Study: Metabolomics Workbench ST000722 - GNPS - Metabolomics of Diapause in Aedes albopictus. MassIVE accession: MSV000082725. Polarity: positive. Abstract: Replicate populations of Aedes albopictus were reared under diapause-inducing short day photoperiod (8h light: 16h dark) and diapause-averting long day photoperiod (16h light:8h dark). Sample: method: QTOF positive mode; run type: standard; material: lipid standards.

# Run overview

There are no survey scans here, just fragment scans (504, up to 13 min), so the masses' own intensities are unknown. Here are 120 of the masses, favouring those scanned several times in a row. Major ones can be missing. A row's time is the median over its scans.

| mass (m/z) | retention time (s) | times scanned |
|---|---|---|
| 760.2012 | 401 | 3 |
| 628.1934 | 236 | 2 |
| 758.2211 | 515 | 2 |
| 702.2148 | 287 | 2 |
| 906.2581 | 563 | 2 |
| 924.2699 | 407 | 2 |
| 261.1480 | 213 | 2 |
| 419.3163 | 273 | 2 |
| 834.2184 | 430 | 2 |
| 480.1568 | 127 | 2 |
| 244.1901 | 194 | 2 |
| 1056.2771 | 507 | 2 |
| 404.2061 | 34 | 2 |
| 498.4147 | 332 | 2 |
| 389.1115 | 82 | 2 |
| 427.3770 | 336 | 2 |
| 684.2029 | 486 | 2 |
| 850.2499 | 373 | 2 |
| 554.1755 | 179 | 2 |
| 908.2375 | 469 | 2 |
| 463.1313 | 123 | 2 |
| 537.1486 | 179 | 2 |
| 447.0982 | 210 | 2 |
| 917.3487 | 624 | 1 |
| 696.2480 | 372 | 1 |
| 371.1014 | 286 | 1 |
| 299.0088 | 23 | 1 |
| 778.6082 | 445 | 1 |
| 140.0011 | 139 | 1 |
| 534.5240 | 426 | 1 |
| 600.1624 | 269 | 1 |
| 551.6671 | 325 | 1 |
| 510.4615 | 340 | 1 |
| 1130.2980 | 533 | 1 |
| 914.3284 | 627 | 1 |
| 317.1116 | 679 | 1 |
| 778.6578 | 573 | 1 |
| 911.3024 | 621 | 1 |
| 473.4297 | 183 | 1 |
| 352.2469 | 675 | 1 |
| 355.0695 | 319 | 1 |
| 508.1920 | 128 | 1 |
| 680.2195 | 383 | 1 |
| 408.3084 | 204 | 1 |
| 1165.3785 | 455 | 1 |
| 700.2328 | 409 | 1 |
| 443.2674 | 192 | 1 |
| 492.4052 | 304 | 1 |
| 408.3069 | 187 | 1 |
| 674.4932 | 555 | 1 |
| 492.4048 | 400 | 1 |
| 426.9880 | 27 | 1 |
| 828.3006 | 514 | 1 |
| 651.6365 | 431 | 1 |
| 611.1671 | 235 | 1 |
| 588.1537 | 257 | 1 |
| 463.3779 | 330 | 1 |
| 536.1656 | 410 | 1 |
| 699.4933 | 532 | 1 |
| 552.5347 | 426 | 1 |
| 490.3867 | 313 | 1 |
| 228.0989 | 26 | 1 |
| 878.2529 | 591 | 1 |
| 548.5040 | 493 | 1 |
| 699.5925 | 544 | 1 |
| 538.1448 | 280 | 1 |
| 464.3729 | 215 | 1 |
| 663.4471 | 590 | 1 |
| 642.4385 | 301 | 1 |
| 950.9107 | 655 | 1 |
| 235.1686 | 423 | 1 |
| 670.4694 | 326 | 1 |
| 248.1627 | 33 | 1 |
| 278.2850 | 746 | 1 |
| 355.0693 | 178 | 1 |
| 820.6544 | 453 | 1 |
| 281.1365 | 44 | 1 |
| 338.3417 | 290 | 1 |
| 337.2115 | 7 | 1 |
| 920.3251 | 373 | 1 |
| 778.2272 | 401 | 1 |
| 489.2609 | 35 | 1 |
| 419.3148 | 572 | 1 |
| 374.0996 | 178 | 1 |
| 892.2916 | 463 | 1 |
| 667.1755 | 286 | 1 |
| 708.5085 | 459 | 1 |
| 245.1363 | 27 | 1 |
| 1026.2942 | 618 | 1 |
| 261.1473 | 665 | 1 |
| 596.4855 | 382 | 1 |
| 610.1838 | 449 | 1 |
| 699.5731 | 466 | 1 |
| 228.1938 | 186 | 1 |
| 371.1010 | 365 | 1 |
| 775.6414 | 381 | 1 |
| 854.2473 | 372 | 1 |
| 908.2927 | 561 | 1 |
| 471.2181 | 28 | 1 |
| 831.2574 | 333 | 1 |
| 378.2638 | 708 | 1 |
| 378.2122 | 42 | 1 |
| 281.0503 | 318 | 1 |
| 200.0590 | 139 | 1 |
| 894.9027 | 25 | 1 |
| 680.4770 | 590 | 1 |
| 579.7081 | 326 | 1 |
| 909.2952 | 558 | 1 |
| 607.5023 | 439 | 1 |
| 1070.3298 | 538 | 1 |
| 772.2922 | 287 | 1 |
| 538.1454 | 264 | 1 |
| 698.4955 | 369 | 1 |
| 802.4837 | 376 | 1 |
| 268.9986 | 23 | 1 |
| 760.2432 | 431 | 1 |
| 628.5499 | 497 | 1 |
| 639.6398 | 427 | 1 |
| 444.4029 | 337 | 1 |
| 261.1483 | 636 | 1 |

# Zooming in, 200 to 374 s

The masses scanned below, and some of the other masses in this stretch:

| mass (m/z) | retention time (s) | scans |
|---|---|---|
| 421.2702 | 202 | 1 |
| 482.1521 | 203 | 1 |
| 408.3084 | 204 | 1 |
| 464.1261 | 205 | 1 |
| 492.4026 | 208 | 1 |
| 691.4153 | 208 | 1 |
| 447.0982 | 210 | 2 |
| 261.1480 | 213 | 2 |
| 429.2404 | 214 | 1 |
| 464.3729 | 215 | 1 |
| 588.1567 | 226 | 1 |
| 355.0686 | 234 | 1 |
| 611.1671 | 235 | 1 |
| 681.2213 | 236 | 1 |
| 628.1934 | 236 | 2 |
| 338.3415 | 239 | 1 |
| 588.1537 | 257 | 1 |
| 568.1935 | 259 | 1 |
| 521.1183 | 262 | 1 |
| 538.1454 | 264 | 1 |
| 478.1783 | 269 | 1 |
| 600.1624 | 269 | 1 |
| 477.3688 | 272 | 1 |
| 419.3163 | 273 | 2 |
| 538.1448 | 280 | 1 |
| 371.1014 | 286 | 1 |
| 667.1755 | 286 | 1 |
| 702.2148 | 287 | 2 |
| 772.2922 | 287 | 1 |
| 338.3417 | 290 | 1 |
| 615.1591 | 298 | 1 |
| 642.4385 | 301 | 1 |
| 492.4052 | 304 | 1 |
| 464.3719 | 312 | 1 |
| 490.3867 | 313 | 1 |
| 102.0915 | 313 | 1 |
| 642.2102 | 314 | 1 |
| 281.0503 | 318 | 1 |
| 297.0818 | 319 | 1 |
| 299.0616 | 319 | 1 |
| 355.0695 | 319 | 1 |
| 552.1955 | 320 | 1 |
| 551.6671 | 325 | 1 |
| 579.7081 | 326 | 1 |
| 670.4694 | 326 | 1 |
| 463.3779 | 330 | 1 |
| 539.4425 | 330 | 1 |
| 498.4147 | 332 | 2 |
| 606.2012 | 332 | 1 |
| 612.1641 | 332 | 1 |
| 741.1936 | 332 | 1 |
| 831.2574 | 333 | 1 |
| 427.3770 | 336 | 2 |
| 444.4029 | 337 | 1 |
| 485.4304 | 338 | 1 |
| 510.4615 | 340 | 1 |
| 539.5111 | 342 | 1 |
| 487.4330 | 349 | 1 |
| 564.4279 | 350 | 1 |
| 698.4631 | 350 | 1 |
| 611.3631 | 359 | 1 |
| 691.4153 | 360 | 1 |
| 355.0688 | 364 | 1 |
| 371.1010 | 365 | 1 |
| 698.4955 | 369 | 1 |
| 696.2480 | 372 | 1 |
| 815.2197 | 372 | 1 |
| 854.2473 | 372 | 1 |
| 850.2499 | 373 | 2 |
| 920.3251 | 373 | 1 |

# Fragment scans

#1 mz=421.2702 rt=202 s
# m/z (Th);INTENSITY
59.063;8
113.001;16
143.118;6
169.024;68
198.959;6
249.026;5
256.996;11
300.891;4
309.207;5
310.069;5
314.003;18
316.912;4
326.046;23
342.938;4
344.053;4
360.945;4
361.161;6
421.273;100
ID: Small ions: 169.024 C6H5N2O4+, 143.118 C7H15N2O+. No formula scored well. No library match.

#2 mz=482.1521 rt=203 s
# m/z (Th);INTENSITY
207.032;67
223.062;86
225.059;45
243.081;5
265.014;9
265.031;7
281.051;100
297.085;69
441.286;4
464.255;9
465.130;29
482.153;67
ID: Reads as siloxane background ion. Estimated probability 0.95.

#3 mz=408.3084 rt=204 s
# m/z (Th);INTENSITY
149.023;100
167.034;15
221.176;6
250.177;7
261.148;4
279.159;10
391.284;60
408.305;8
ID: C24H42NO4+; most likely C24H38O4 as [M+NH4]+. No structure assigned. Estimated probability 0.87.
Peak formulas, by exact mass:
- m/z 149.023 C8H5O3+
- m/z 167.034 C8H7O4+
- m/z 221.176 C11H25O4+
- m/z 279.159 C16H23O4+
- m/z 391.284 C24H39O4+ (loss of NH3)

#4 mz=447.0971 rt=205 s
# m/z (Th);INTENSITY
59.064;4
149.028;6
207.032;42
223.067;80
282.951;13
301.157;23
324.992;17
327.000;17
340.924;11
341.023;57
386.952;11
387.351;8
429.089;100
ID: Reads as siloxane background ion. Estimated probability 0.95.

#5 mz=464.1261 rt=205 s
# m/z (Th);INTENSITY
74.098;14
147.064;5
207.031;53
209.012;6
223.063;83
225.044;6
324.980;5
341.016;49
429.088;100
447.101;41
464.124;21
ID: Reads as siloxane background ion. Estimated probability 0.95.

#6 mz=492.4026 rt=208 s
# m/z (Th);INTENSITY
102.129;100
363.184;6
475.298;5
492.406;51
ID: Tentative composition C30H54NO4+. A better scan would help confirm this.

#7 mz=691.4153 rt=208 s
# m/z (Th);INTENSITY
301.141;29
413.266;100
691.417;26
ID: Tentative composition C40H60NaO8+. Estimated probability 0.63.
Peak formulas, by exact mass:
- m/z 301.141 C16H22NaO4+
- m/z 413.266 C24H38NaO4+
- m/z 691.417 C40H60NaO8+ precursor

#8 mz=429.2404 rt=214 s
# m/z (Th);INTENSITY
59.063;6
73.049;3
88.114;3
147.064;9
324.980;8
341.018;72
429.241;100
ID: Reads as siloxane background ion. Estimated probability 0.95.

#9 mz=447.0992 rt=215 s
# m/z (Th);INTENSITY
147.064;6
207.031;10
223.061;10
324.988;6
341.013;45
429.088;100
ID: Reads as siloxane background ion. Estimated probability 0.95.

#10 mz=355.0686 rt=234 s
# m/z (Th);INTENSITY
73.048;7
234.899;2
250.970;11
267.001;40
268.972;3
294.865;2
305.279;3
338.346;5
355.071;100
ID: Reads as siloxane background ion. Estimated probability 0.95.

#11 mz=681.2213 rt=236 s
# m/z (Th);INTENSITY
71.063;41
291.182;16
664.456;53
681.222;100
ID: Tentative composition C40H30N6NaO4+.

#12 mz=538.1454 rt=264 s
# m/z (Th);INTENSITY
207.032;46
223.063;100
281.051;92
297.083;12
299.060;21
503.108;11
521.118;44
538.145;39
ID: Neutral losses: NH3 to 521.118, H2O + NH3 to 503.108. No formula scored well. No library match.

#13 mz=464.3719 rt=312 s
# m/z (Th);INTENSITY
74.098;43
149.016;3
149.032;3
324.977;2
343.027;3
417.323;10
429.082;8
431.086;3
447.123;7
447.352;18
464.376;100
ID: Tentative composition C28H50NO4+. A better scan would help confirm this.

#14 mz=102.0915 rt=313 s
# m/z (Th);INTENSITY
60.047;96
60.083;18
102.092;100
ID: Tentative composition C5H12NO+.

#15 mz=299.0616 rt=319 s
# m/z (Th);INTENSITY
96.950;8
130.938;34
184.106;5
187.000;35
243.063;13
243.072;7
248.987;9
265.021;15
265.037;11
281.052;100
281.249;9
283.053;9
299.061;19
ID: Reads as siloxane background ion. Estimated probability 0.95.

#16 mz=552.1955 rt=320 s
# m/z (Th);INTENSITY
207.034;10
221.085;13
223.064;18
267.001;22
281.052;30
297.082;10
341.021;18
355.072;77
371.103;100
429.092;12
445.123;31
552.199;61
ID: No formula scored well. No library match. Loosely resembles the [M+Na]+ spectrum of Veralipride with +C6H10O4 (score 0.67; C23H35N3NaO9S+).

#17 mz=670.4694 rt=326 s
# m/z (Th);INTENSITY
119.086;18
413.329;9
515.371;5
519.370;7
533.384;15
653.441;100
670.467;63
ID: C40H64NO7+; most likely C40H60O7 as [M+NH4]+. No structure assigned. Estimated probability 0.79.
Peak formulas, by exact mass:
- m/z 119.086 C9H11+
- m/z 515.371 C32H51O5+
- m/z 533.384 C32H53O6+
- m/z 653.441 C40H61O7+ (loss of NH3)
- m/z 670.467 C40H64NO7+ precursor

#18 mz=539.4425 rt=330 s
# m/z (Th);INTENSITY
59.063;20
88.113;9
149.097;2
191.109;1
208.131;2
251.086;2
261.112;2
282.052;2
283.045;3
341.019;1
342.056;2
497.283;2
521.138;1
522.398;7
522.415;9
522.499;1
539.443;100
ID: Tentative composition C31H59N2O5+. Another ion of the same compound would help confirm this.

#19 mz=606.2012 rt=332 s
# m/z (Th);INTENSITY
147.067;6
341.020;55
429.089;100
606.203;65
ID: Reads as siloxane background ion. Estimated probability 0.95.

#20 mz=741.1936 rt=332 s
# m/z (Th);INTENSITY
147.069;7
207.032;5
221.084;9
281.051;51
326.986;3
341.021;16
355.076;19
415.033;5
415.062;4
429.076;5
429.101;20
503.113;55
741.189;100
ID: Reads as siloxane background ion. Estimated probability 0.95.

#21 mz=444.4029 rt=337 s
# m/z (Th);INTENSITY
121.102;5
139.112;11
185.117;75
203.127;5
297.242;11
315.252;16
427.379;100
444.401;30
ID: C26H54NO4+; most likely C26H50O4 as [M+NH4]+. No structure assigned. Estimated probability 1.00.
Peak formulas, by exact mass:
- m/z 121.102 C9H13+
- m/z 139.112 C9H15O+
- m/z 185.117 C10H17O3+
- m/z 203.127 C10H19O4+
- m/z 315.252 C18H35O4+
- m/z 427.379 C26H51O4+ (loss of NH3)
- m/z 444.401 C26H54NO4+ precursor

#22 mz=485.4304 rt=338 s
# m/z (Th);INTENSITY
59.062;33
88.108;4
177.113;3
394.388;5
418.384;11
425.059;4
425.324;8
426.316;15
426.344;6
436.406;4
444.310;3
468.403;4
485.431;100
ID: Composition C28H57N2O4+; not identified further. Another ion of the same compound would help confirm this.

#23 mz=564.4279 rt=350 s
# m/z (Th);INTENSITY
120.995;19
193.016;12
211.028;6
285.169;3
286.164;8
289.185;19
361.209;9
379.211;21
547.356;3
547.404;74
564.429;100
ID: [M+NH4]+ of C30H58O6S; a weak lead is Propanoic acid, 3,3'-sulfonylbis-, didodecyl ester, CCCCCCCCCCCCOC(=O)CCS(=O)(=O)CCC(=O)OCCCCCCCCCCCC or something close to it. Estimated probability 0.60.
Peak formulas, by exact mass:
- m/z 120.995 C3H5O3S+
- m/z 193.016 C6H9O5S+
- m/z 211.028 C6H11O6S+
- m/z 286.164 C14H24NO5+
- m/z 289.185 C15H29O3S+
- m/z 547.404 C30H59O6S+ (loss of NH3)
- m/z 564.429 C30H62NO6S+ precursor

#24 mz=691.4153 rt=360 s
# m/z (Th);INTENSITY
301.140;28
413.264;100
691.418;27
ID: Formula candidates: C37H59N2O10+, score 0.14. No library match.

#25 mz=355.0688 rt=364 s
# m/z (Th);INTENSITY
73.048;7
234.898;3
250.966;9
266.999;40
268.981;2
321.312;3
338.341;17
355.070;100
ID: Reads as siloxane background ion. Estimated probability 0.95.

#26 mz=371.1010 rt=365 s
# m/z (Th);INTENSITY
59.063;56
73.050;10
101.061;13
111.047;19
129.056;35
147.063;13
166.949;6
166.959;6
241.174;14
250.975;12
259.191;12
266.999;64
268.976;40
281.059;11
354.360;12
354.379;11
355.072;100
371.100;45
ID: Reads as siloxane background ion. Estimated probability 0.95.

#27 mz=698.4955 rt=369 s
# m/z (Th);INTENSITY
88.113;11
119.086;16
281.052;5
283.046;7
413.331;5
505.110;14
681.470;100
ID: Tentative composition C42H68NO7+. Estimated probability 0.58.
Peak formulas, by exact mass:
- m/z 119.086 C9H11+
- m/z 681.470 C42H65O7+ (loss of NH3)
Structure candidates for C42H64O7 [M+NH4]+, most likely first:
- CCCCCCCCCCCCCCCCCC(=O)OCC(O)C1OC(c2ccc(C)c(C)c2)OC2COC(c3ccc(C)c(C)c3)OC21: 0.13
- something else: 0.87

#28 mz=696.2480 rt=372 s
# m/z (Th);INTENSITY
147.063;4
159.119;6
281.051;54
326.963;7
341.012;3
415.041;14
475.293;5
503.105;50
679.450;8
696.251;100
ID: Reads as siloxane background ion. Estimated probability 0.95.

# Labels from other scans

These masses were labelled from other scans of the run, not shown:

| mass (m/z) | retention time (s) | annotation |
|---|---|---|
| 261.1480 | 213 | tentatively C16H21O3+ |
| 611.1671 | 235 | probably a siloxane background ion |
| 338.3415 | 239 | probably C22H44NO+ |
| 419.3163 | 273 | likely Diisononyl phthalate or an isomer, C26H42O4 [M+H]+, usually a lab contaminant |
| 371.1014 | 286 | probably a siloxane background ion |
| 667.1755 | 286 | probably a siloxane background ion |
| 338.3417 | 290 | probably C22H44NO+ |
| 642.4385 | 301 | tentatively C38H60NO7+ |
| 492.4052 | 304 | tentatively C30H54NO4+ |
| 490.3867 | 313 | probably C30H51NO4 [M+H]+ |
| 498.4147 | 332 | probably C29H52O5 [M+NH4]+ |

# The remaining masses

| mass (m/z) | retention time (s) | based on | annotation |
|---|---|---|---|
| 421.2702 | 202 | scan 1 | no label |
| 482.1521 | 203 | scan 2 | probably a siloxane background ion |
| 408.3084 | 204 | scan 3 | probably C24H38O4 [M+NH4]+ |
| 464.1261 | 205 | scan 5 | probably a siloxane background ion |
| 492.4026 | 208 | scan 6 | tentatively C30H54NO4+ |
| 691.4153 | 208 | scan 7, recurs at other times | tentatively C40H60NaO8+ (perhaps background, or a peak's tail) |
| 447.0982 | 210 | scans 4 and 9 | probably a siloxane background ion |
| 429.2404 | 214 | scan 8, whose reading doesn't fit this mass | no label |
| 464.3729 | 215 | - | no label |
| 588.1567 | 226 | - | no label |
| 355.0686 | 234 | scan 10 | probably a siloxane background ion |
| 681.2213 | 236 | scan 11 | tentatively C40H30N6NaO4+ |
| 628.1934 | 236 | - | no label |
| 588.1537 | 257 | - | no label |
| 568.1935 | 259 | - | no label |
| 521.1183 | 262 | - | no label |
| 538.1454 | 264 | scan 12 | no label |
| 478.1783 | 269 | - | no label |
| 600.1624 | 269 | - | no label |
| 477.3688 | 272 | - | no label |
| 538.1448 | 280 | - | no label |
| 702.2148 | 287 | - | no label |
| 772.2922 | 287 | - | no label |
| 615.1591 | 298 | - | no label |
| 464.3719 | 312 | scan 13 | tentatively C28H50NO4+ |
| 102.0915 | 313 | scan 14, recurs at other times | tentatively C5H12NO+ (perhaps background, or a peak's tail) |
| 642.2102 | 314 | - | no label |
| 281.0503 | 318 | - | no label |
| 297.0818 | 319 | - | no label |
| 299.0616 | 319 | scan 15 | probably a siloxane background ion |
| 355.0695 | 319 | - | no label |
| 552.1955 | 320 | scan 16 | no label |
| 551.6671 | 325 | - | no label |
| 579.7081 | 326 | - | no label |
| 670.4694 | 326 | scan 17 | probably C40H60O7 [M+NH4]+ |
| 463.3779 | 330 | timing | probably [M+H-H2O]+ of the molecule that gives 498.4147 (C29H52O5) |
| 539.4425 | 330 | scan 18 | tentatively C31H59N2O5+ |
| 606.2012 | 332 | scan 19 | probably a siloxane background ion |
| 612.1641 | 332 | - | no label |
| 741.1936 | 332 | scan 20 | probably a siloxane background ion |
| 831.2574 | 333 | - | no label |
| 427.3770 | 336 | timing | probably [M+H]+ of the molecule that gives 444.4029 (C26H50O4) |
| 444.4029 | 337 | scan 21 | probably C26H50O4 [M+NH4]+ |
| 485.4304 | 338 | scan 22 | probably C28H57N2O4+ |
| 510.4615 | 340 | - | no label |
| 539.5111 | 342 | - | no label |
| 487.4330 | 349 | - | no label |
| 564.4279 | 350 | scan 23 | tentatively Propanoic acid, 3,3'-sulfonylbis-, didodecyl ester or an isomer, C30H58O6S [M+NH4]+, usually a lab contaminant |
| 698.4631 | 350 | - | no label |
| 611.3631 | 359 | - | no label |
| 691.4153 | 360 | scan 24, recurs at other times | no label (perhaps background, or a peak's tail) |
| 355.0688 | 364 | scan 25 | probably a siloxane background ion |
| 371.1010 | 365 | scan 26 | probably a siloxane background ion |
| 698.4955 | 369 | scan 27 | tentatively C42H68NO7+ |
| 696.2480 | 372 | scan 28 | probably a siloxane background ion |
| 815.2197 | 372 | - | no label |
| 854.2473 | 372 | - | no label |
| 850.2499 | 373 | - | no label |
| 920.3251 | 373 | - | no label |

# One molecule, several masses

- At 332 s, 2 masses probably come from one molecule, C29H52O5: 498.4147 [M+NH4]+ and 463.3779 [M+H-H2O]+.
- At 337 s, 2 masses probably come from one molecule, C26H50O4: 444.4029 [M+NH4]+ and 427.3770 [M+H]+.